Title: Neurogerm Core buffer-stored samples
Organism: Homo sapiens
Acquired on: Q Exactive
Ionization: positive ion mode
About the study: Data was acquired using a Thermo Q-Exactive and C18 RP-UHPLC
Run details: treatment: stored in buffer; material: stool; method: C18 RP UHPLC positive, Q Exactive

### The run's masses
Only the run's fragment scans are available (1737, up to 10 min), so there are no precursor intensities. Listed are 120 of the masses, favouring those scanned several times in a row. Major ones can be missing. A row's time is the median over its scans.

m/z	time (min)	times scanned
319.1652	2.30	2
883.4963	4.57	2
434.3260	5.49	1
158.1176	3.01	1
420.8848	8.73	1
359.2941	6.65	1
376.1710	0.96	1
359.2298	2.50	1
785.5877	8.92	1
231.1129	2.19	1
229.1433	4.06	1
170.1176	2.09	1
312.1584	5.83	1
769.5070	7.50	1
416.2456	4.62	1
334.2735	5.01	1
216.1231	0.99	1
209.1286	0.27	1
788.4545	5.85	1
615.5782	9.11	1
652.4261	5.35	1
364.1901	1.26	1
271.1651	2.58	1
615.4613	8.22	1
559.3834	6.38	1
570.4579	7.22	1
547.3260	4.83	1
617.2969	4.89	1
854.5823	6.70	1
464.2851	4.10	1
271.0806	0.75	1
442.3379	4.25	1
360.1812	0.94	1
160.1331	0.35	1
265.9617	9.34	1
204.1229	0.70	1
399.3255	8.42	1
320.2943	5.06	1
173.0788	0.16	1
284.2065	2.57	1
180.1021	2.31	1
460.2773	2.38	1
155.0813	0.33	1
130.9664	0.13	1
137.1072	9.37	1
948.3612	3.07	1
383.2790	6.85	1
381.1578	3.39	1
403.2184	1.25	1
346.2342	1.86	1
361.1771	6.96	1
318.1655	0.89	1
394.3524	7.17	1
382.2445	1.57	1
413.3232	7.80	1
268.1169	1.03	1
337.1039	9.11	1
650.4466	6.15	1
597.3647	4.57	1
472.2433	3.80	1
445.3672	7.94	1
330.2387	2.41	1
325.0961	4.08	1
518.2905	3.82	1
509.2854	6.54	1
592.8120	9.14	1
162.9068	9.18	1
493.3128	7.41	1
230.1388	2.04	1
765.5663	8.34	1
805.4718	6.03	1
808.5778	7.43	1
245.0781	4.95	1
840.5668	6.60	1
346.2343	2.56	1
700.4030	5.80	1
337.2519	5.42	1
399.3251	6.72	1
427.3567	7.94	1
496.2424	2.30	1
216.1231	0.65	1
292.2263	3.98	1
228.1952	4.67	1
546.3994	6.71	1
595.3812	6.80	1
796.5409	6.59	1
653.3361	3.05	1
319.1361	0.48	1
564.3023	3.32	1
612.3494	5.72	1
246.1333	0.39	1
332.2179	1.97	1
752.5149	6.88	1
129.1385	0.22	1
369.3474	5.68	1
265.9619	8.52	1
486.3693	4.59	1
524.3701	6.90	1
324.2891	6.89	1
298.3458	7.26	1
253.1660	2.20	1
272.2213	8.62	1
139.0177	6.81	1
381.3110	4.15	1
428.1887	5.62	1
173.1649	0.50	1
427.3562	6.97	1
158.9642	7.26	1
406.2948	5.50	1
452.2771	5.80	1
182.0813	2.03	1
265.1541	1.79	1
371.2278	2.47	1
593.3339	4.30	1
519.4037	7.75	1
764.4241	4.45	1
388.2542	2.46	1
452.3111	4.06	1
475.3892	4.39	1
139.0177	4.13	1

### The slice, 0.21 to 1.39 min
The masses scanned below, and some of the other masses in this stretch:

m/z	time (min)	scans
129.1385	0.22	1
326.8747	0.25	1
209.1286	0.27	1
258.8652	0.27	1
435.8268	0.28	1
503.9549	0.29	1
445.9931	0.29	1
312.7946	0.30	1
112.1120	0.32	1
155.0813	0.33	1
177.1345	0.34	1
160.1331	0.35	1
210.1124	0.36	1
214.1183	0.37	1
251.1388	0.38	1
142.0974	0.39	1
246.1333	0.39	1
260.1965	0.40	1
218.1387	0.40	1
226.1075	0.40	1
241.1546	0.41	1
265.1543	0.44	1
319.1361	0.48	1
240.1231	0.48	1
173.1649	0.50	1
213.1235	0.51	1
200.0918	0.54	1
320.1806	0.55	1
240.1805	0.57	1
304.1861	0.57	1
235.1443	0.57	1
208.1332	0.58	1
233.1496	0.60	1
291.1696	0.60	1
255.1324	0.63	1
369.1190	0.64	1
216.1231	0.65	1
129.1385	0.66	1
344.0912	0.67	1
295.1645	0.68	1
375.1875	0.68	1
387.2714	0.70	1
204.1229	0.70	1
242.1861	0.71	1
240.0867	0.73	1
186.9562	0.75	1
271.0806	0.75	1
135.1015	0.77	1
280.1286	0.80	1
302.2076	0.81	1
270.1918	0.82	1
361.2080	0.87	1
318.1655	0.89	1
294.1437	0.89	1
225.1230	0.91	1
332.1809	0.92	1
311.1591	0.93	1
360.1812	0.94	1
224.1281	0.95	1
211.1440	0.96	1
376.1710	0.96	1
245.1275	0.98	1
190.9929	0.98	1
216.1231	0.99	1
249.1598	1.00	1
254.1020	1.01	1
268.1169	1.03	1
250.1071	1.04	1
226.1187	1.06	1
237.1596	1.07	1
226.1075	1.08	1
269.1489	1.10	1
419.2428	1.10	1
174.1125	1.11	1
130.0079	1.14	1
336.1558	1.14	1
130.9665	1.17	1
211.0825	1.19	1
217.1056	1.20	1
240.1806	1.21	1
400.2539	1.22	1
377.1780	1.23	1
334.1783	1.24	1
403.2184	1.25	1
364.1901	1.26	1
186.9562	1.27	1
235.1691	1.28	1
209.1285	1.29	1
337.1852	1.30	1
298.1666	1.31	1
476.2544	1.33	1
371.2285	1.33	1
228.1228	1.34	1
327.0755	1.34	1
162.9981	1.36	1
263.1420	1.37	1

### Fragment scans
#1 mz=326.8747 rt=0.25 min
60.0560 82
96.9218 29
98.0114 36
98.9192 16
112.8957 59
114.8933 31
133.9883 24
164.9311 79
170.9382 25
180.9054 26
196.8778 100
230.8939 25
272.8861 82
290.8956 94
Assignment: Likely inorganic or metal-containing ion.

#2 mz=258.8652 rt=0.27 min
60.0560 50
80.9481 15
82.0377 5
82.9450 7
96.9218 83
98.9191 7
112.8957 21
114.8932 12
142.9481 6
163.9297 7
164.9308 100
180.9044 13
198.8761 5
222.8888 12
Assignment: Likely inorganic or metal-containing ion.

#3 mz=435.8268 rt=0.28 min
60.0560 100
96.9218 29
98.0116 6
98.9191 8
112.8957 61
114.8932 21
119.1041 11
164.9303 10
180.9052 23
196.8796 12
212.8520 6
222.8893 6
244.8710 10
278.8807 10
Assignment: Likely inorganic or metal-containing ion.

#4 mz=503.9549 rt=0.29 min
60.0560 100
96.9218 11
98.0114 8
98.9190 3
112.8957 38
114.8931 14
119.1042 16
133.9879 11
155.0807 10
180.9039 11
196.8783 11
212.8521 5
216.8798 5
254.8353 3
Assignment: Likely inorganic or metal-containing ion.

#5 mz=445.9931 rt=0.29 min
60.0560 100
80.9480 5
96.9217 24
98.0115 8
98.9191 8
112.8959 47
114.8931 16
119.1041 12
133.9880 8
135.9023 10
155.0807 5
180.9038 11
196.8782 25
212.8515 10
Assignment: Likely inorganic or metal-containing ion.

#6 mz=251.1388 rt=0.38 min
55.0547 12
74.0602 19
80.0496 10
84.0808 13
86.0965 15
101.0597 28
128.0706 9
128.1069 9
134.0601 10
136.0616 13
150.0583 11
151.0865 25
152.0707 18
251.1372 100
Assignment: Candidate ion formulas, none certain: C13H19N2O3+, score 0.42. Fragments with one fitting formula: 152.0707 C8H10NO2+, 151.0865 C8H11N2O+, 128.1069 C7H14NO+, 128.0706 C6H10NO2+, 101.0597 C5H9O2+, 86.0965 C5H12N+, 84.0808 C5H10N+, 80.0496 C5H6N+, 74.0602 C3H8NO+, 55.0547 C4H7+. Possible markers: 86.0965 (leucine or isoleucine immonium), 84.0808 (lysine or pipecolate immonium).

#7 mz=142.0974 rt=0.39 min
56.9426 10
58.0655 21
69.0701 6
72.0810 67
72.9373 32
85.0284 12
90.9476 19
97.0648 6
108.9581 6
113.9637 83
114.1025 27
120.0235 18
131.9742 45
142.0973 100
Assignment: Tentative composition C6H12N3O+. This spectrum alone may not be enough to confirm it.

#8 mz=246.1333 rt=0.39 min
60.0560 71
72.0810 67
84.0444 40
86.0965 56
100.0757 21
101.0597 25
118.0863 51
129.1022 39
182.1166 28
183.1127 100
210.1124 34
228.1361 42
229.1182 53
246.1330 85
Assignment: C11H20NO5+; most likely C11H19NO5 as [M+H]+. No structure assigned. Likely class: Carboxylic acids and derivatives.
Peak assignments:
72.0810 C4H10N+
84.0444 C4H6NO+
86.0965 C5H12N+
100.0757 C5H10NO+
101.0597 C5H9O2+
118.0863 C5H12NO2+
182.1166 C10H16NO2+
210.1124 C11H16NO3+
246.1330 precursor

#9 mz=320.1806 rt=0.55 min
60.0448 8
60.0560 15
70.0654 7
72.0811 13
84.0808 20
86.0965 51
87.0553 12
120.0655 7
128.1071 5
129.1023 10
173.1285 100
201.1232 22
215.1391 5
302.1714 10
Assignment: C13H26N3O6+; most likely C13H25N3O6 as [M+H]+. No structure assigned. Likely class: Polypeptides.
Peak assignments:
60.0448 C2H6NO+
70.0654 C4H8N+
72.0811 C4H10N+
84.0808 C5H10N+
86.0965 C5H12N+
87.0553 C3H7N2O+
120.0655 C4H10NO3+
128.1071 C7H14NO+
129.1023 C6H13N2O+
173.1285 C8H17N2O2+
201.1232 C9H17N2O3+
215.1391 C10H19N2O3+
302.1714 C13H24N3O5+

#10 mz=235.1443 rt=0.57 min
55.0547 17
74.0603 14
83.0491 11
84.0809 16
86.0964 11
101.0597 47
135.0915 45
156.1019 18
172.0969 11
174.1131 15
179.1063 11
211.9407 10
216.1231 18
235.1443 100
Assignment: Tentative composition C13H19N2O2+. Another ion of the same compound would help confirm this.
Peak assignments:
55.0547 C4H7+
74.0603 C3H8NO+
83.0491 C5H7O+
84.0809 C5H10N+
86.0964 C5H12N+
101.0597 C5H9O2+
135.0915 C8H11N2+
156.1019 C8H14NO2+
179.1063 C11H15O2+
235.1443 precursor

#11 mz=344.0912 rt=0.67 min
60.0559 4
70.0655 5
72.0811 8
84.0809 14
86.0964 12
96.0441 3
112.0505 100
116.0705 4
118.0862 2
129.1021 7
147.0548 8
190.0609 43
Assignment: Candidate ion formulas, none certain: C13H18N3O6S+, score 0.73. Top candidate: [M+H]+ of C13H17N3O6S. Assuming C13H18N3O6S+: fragment formulas: 190.0609 C9H8N3O2+, 147.0548 C8H7N2O+, 129.1021 C6H13N2O+, 116.0705 C5H10NO2+, 112.0505 C4H6N3O+, 86.0964 C5H12N+, 84.0809 C5H10N+, 72.0811 C4H10N+, 70.0655 C4H8N+.

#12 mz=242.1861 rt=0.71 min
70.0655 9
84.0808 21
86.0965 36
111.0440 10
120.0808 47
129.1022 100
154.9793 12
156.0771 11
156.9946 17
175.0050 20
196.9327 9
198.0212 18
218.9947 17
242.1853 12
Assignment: Tentative composition C12H24N3O2+. Likely class: Carboxylic acids and derivatives.
Peak assignments:
70.0655 C4H8N+
84.0808 C5H10N+
86.0965 C5H12N+
111.0440 C6H7O2+
120.0808 C8H10N+
129.1022 C6H13N2O+
156.0771 C6H10N3O2+
242.1853 precursor

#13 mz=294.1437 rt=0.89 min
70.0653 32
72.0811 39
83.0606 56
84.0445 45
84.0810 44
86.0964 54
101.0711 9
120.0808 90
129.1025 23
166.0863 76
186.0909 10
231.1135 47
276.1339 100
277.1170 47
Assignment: [M+H]+ of C14H19N3O4; a weak lead is Gln-Phe, NC(=O)CCC(N)C(=O)NC(Cc1ccccc1)C(=O)O or something close to it. Likely class: Carboxylic acids and derivatives.
Peak assignments:
70.0653 C4H8N+
72.0811 C4H10N+
83.0606 C4H7N2+
84.0445 C4H6NO+
84.0810 C5H10N+
86.0964 C5H12N+
101.0711 C4H9N2O+
120.0808 C8H10N+
129.1025 C6H13N2O+
166.0863 C9H12NO2+
186.0909 C12H12NO+
231.1135 C13H15N2O2+
276.1339 C14H18N3O3+
277.1170 C14H17N2O4+

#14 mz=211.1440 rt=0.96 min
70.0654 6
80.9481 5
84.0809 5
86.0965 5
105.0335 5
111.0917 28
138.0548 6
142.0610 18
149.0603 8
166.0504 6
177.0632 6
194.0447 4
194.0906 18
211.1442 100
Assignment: C11H19N2O2+; most likely C11H18N2O2 as [M+H]+. No structure assigned.

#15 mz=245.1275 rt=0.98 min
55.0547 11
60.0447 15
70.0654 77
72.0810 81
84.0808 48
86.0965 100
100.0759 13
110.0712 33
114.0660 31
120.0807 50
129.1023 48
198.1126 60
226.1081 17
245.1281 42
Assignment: Tentative composition C14H17N2O2+.
Peak assignments:
55.0547 C4H7+
60.0447 C2H6NO+
70.0654 C4H8N+
72.0810 C4H10N+
84.0808 C5H10N+
86.0965 C5H12N+
100.0759 C5H10NO+
120.0807 C8H10N+
129.1023 C6H13N2O+
245.1281 precursor

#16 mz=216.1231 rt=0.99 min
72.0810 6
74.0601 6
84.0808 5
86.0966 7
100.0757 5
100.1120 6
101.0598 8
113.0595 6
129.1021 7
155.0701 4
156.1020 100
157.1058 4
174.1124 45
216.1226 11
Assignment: Composition C10H18NO4+; not identified further.
Peak assignments:
72.0810 C4H10N+
74.0601 C3H8NO+
84.0808 C5H10N+
86.0966 C5H12N+
100.0757 C5H10NO+
100.1120 C6H14N+
101.0598 C5H9O2+
113.0595 C6H9O2+
156.1020 C8H14NO2+
174.1124 C8H16NO3+
216.1226 precursor

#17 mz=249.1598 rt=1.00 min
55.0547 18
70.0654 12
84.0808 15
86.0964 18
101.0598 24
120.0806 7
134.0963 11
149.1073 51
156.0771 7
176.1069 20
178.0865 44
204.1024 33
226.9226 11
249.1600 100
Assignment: Tentative composition C14H21N2O2+.
Peak assignments:
55.0547 C4H7+
70.0654 C4H8N+
84.0808 C5H10N+
86.0964 C5H12N+
101.0598 C5H9O2+
120.0806 C8H10N+
134.0963 C9H12N+
149.1073 C9H13N2+
176.1069 C11H14NO+
178.0865 C10H12NO2+
204.1024 C12H14NO2+
249.1600 precursor

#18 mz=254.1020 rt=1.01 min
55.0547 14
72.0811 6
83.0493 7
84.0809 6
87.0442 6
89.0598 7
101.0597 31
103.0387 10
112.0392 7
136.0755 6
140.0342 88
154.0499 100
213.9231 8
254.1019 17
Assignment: Composition C12H16NO5+; not identified further.
Peak assignments:
55.0547 C4H7+
72.0811 C4H10N+
83.0493 C5H7O+
84.0809 C5H10N+
87.0442 C4H7O2+
89.0598 C4H9O2+
101.0597 C5H9O2+
103.0387 C4H7O3+
112.0392 C5H6NO2+
136.0755 C8H10NO+
140.0342 C6H6NO3+
154.0499 C7H8NO3+
254.1019 precursor

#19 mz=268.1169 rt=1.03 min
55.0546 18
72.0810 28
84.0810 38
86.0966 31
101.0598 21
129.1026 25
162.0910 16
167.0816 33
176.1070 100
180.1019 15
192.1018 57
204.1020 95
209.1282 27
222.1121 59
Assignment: Composition C13H18NO5+; not identified further.
Peak assignments:
55.0546 C4H7+
72.0810 C4H10N+
84.0810 C5H10N+
86.0966 C5H12N+
101.0598 C5H9O2+
162.0910 C10H12NO+
176.1070 C11H14NO+
180.1019 C10H14NO2+
192.1018 C11H14NO2+
204.1020 C12H14NO2+
222.1121 C12H16NO3+

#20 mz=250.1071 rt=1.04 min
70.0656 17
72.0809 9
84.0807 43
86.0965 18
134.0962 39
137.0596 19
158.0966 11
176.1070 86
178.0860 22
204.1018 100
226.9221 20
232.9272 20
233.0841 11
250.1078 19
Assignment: Composition C13H16NO4+; not identified further.
Peak assignments:
70.0656 C4H8N+
72.0809 C4H10N+
84.0807 C5H10N+
86.0965 C5H12N+
134.0962 C9H12N+
137.0596 C8H9O2+
158.0966 C11H12N+
176.1070 C11H14NO+
178.0860 C10H12NO2+
204.1018 C12H14NO2+
250.1078 precursor

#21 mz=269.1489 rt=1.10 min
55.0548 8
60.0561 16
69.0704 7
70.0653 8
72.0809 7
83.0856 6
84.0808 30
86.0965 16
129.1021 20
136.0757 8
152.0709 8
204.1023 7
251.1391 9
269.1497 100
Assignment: Tentative composition C13H21N2O4+.
Peak assignments:
55.0548 C4H7+
69.0704 C5H9+
70.0653 C4H8N+
72.0809 C4H10N+
83.0856 C6H11+
84.0808 C5H10N+
86.0965 C5H12N+
129.1021 C6H13N2O+
136.0757 C8H10NO+
152.0709 C8H10NO2+
204.1023 C12H14NO2+
251.1391 C13H19N2O3+
269.1497 precursor

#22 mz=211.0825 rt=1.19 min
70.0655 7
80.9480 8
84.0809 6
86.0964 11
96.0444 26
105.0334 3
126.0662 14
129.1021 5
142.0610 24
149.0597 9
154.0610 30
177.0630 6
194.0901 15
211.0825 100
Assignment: [M+H]+ of C8H10N4O3; best candidate, uncertain: 1,3,7-trimethyluric acid, Cn1c(=O)c2c(nc(O)n2C)n(C)c1=O.
Ranked candidates for C8H10N4O3 [M+H]+:
0.58 1,3,7-trimethyluric acid, Cn1c(=O)c2c(nc(O)n2C)n(C)c1=O
0.13 1,3,9-trimethyluric acid, Cn1c(=O)c2[nH]c(=O)n(C)c2n(C)c1=O
0.06 1,7,9-trimethyl-3H-purine-2,6,8-trione, Cn1c(=O)[nH]c2c(c1=O)n(C)c(=O)n2C
0.23 other
Peak assignments:
70.0655 C4H8N+
84.0809 C5H10N+
96.0444 C5H6NO+
126.0662 C5H8N3O+
142.0610 C5H8N3O2+
154.0610 C6H8N3O2+
211.0825 precursor

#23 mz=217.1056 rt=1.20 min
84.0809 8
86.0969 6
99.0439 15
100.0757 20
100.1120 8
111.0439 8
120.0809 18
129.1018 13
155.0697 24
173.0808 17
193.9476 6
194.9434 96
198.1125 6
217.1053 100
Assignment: Fragments with one fitting formula: 120.0809 C8H10N+, 100.0757 C5H10NO+, 86.0969 C5H12N+, 84.0809 C5H10N+. Possible markers: 120.0809 (phenylalanine immonium).

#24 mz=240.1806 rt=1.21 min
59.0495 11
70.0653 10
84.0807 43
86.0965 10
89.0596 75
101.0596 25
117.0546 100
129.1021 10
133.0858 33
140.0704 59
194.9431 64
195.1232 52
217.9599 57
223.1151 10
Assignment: Tentative composition C10H26NO5+. A better scan would help confirm this.
Peak assignments:
59.0495 C3H7O+
89.0596 C4H9O2+
101.0596 C5H9O2+
117.0546 C5H9O3+
195.1232 C8H19O5+

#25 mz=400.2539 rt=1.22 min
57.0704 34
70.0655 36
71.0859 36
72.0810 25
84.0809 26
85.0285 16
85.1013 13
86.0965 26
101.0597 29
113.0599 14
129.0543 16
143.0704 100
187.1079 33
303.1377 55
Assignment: Fragments with one fitting formula: 143.0704 C7H11O3+, 113.0599 C6H9O2+, 101.0597 C5H9O2+, 86.0965 C5H12N+, 85.1013 C6H13+, 85.0285 C4H5O2+, 84.0809 C5H10N+, 72.0810 C4H10N+, 71.0859 C5H11+, 70.0655 C4H8N+, 57.0704 C4H9+. Possible markers: 86.0965 (leucine or isoleucine immonium), 84.0809 (lysine or pipecolate immonium), 70.0655 (proline immonium).

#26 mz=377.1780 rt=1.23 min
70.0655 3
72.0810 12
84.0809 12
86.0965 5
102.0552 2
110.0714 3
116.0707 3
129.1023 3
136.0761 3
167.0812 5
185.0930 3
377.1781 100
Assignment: Fragments with one fitting formula: 136.0761 C8H10NO+, 129.1023 C6H13N2O+, 116.0707 C5H10NO2+, 102.0552 C4H8NO2+, 86.0965 C5H12N+, 84.0809 C5H10N+, 72.0810 C4H10N+, 70.0655 C4H8N+. Possible markers: 136.0761 (tyrosine immonium), 86.0965 (leucine or isoleucine immonium), 84.0809 (lysine or pipecolate immonium).

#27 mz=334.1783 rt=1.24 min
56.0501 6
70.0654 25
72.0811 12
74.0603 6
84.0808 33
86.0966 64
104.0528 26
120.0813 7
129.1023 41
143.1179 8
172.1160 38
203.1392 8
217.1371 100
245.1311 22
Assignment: [M+H]+ of C14H27N3O4S; a weak lead is Met-Leu-Ala, CSCCC(N)C(=O)NC(CC(C)C)C(=O)NC(C)C(=O)O or something close to it.
Ranked candidates for C14H27N3O4S [M+H]+:
0.13 Met-Leu-Ala, CSCCC(N)C(=O)NC(CC(C)C)C(=O)NC(C)C(=O)O
0.09 Met-Ile-Ala, CCC(C)C(NC(=O)C(N)CCSC)C(=O)NC(C)C(=O)O
0.78 other
Peak assignments:
56.0501 C3H6N+
70.0654 C4H8N+
72.0811 C4H10N+
74.0603 C3H8NO+
84.0808 C5H10N+
86.0966 C5H12N+
104.0528 C4H10NS+
120.0813 C8H10N+
129.1023 C6H13N2O+
143.1179 C7H15N2O+
172.1160 C9H18NS+
203.1392 C9H19N2O3+
217.1371 C10H21N2OS+
245.1311 C11H21N2O2S+

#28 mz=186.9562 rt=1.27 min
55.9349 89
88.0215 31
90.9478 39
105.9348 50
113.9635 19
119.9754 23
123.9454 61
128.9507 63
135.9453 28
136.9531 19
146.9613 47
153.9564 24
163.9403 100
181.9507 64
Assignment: Likely inorganic or metal-containing ion.

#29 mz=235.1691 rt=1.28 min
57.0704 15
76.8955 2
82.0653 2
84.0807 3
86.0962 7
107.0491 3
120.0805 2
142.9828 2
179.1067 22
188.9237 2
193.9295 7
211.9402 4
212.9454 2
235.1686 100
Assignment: Losses from the precursor: C4H8 to 179.1067. Fragments with one fitting formula: 107.0491 C7H7O+, 86.0962 C5H12N+, 84.0807 C5H10N+, 57.0704 C4H9+. Possible markers: 86.0962 (leucine or isoleucine immonium).

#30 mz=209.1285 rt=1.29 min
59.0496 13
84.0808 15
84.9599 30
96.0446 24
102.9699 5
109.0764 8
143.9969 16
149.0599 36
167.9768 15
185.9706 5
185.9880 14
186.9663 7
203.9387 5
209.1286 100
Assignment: Composition C11H17N2O2+; not identified further. A better scan would help confirm this.
Peak assignments:
59.0496 C3H7O+
84.0808 C5H10N+
96.0446 C5H6NO+
109.0764 C6H9N2+
149.0599 C9H9O2+
209.1286 precursor

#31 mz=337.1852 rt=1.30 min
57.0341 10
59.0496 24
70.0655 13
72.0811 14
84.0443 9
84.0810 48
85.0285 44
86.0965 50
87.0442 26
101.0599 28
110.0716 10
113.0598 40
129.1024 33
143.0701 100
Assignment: Fragments with one fitting formula: 129.1024 C6H13N2O+, 113.0598 C6H9O2+, 101.0599 C5H9O2+, 87.0442 C4H7O2+, 86.0965 C5H12N+, 85.0285 C4H5O2+, 84.0810 C5H10N+, 84.0443 C4H6NO+, 72.0811 C4H10N+, 70.0655 C4H8N+, 59.0496 C3H7O+, 57.0341 C3H5O+. Possible markers: 86.0965 (leucine or isoleucine immonium), 84.0810 (lysine or pipecolate immonium).

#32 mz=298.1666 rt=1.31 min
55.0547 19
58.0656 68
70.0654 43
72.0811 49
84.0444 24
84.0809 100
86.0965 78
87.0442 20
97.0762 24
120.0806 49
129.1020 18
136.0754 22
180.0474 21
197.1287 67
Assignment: Fragments with one fitting formula: 120.0806 C8H10N+, 97.0762 C5H9N2+, 87.0442 C4H7O2+, 86.0965 C5H12N+, 84.0809 C5H10N+, 84.0444 C4H6NO+, 72.0811 C4H10N+, 70.0654 C4H8N+, 58.0656 C3H8N+, 55.0547 C4H7+. Possible markers: 120.0806 (phenylalanine immonium), 86.0965 (leucine or isoleucine immonium), 84.0809 (lysine or pipecolate immonium).

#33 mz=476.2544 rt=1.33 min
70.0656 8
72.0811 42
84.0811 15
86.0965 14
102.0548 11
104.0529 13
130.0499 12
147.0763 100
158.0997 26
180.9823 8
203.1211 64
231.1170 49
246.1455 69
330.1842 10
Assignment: Tentative composition C20H38N5O6S+.
Peak assignments:
70.0656 C4H8N+
72.0811 C4H10N+
84.0811 C5H10N+
86.0965 C5H12N+
102.0548 C4H8NO2+
104.0529 C4H10NS+
130.0499 C5H8NO3+
147.0763 C5H11N2O3+
158.0997 C8H16NS+
203.1211 C9H19N2OS+
246.1455 C10H20N3O4+
330.1842 C15H28N3O3S+

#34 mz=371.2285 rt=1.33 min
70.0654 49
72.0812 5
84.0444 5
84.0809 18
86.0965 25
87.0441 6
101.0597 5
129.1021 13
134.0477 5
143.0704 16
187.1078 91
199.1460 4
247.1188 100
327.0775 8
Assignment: C17H31N4O5+; most likely C17H30N4O5 as [M+H]+. No structure assigned. Likely class: Polypeptides.
Peak assignments:
70.0654 C4H8N+
72.0812 C4H10N+
84.0444 C4H6NO+
84.0809 C5H10N+
86.0965 C5H12N+
87.0441 C4H7O2+
101.0597 C5H9O2+
129.1021 C6H13N2O+
143.0704 C7H11O3+
187.1078 C8H15N2O3+

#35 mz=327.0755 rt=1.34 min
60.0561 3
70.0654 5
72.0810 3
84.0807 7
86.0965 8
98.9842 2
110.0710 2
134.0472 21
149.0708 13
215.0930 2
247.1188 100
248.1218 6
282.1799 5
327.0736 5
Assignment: Candidate ion formulas, none certain: C12H15N4O5S+, score 0.57. Top candidate: [M+H]+ of C12H14N4O5S. Assuming C12H15N4O5S+: fragment formulas: 247.1188 C12H15N4O2+, 149.0708 C8H9N2O+, 84.0807 C5H10N+, 70.0654 C4H8N+. Losses from the precursor: SO3 to 247.1188.

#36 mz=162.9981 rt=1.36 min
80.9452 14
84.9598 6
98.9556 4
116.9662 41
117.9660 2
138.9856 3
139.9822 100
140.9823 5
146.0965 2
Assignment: Likely inorganic or metal-containing ion.

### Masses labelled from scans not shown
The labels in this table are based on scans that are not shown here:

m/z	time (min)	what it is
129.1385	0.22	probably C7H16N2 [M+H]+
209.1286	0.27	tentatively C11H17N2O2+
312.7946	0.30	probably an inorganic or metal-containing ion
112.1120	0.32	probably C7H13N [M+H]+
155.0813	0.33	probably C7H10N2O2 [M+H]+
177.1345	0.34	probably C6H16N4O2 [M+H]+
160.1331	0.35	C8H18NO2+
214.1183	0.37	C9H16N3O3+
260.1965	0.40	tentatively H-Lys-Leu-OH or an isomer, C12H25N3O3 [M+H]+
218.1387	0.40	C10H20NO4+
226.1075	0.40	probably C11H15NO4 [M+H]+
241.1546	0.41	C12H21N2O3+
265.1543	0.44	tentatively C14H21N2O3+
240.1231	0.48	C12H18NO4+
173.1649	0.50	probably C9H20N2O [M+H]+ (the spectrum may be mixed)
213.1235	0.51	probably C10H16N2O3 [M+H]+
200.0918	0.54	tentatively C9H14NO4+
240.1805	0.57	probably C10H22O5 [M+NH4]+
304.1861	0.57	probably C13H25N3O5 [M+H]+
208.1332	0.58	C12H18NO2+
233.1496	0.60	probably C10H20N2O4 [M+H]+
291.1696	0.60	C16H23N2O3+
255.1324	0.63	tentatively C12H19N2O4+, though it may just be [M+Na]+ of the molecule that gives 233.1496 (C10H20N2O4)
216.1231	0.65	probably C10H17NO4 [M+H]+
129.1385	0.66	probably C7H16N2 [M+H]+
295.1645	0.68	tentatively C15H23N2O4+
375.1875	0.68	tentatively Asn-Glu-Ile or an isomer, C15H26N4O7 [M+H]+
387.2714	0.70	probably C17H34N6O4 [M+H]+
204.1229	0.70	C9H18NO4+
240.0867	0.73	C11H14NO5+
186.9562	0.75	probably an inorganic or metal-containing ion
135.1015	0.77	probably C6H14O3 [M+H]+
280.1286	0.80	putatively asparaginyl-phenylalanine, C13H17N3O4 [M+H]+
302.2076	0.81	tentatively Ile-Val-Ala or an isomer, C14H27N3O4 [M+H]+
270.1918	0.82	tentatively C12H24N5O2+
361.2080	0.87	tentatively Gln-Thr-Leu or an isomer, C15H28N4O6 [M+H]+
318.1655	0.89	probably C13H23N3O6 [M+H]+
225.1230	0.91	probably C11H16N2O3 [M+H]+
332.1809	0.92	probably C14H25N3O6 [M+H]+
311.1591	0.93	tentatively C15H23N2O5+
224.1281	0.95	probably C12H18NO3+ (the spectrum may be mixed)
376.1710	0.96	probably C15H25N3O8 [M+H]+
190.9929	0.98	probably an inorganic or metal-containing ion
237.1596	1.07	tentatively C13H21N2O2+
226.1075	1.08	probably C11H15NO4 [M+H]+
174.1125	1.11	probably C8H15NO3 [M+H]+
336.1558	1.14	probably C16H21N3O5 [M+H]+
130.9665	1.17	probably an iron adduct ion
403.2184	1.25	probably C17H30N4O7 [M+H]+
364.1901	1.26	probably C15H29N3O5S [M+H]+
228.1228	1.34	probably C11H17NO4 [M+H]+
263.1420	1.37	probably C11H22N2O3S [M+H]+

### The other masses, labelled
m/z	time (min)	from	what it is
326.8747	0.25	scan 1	probably an inorganic or metal-containing ion
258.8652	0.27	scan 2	probably an inorganic or metal-containing ion
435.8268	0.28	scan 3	probably an inorganic or metal-containing ion
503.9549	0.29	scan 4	probably an inorganic or metal-containing ion
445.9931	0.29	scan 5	probably an inorganic or metal-containing ion
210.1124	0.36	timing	probably [M+H-2H2O]+ of the molecule that gives 246.1333 (C11H19NO5)
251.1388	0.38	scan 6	unlabelled
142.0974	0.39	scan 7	tentatively C6H12N3O+
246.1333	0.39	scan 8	probably C11H19NO5 [M+H]+
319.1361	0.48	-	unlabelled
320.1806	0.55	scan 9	probably C13H25N3O6 [M+H]+
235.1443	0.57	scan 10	tentatively C13H19N2O2+
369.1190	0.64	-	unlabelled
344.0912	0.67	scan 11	unlabelled
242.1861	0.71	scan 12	tentatively C12H24N3O2+
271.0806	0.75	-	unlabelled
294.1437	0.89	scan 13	tentatively Gln-Phe or an isomer, C14H19N3O4 [M+H]+
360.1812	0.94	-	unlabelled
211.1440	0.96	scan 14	probably C11H18N2O2 [M+H]+
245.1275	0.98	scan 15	tentatively C14H17N2O2+
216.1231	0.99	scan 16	C10H18NO4+
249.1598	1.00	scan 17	tentatively C14H21N2O2+
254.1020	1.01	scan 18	C12H16NO5+
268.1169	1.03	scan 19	C13H18NO5+
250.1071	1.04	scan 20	C13H16NO4+
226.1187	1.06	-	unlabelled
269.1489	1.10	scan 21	tentatively C13H21N2O4+
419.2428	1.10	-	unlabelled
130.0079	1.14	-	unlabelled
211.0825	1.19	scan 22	tentatively 1,3,7-trimethyluric acid, C8H10N4O3 [M+H]+
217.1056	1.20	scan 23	unlabelled
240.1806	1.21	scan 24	tentatively C10H26NO5+
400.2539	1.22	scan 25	unlabelled
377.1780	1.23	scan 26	unlabelled
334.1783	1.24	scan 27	tentatively Met-Leu-Ala or an isomer, C14H27N3O4S [M+H]+
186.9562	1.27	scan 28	probably an inorganic or metal-containing ion
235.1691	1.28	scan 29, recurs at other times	unlabelled (perhaps background, or a peak's tail)
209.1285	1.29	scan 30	probably C11H17N2O2+
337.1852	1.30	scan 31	unlabelled
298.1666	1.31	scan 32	unlabelled
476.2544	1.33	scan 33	tentatively C20H38N5O6S+
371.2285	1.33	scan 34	probably C17H30N4O5 [M+H]+
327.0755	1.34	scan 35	unlabelled
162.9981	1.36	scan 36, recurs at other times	probably an inorganic or metal-containing ion (perhaps background, or a peak's tail)

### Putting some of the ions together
- At 0.39 min, 2 masses probably come from one molecule, C11H19NO5: 246.1333 [M+H]+ and 210.1124 [M+H-2H2O]+.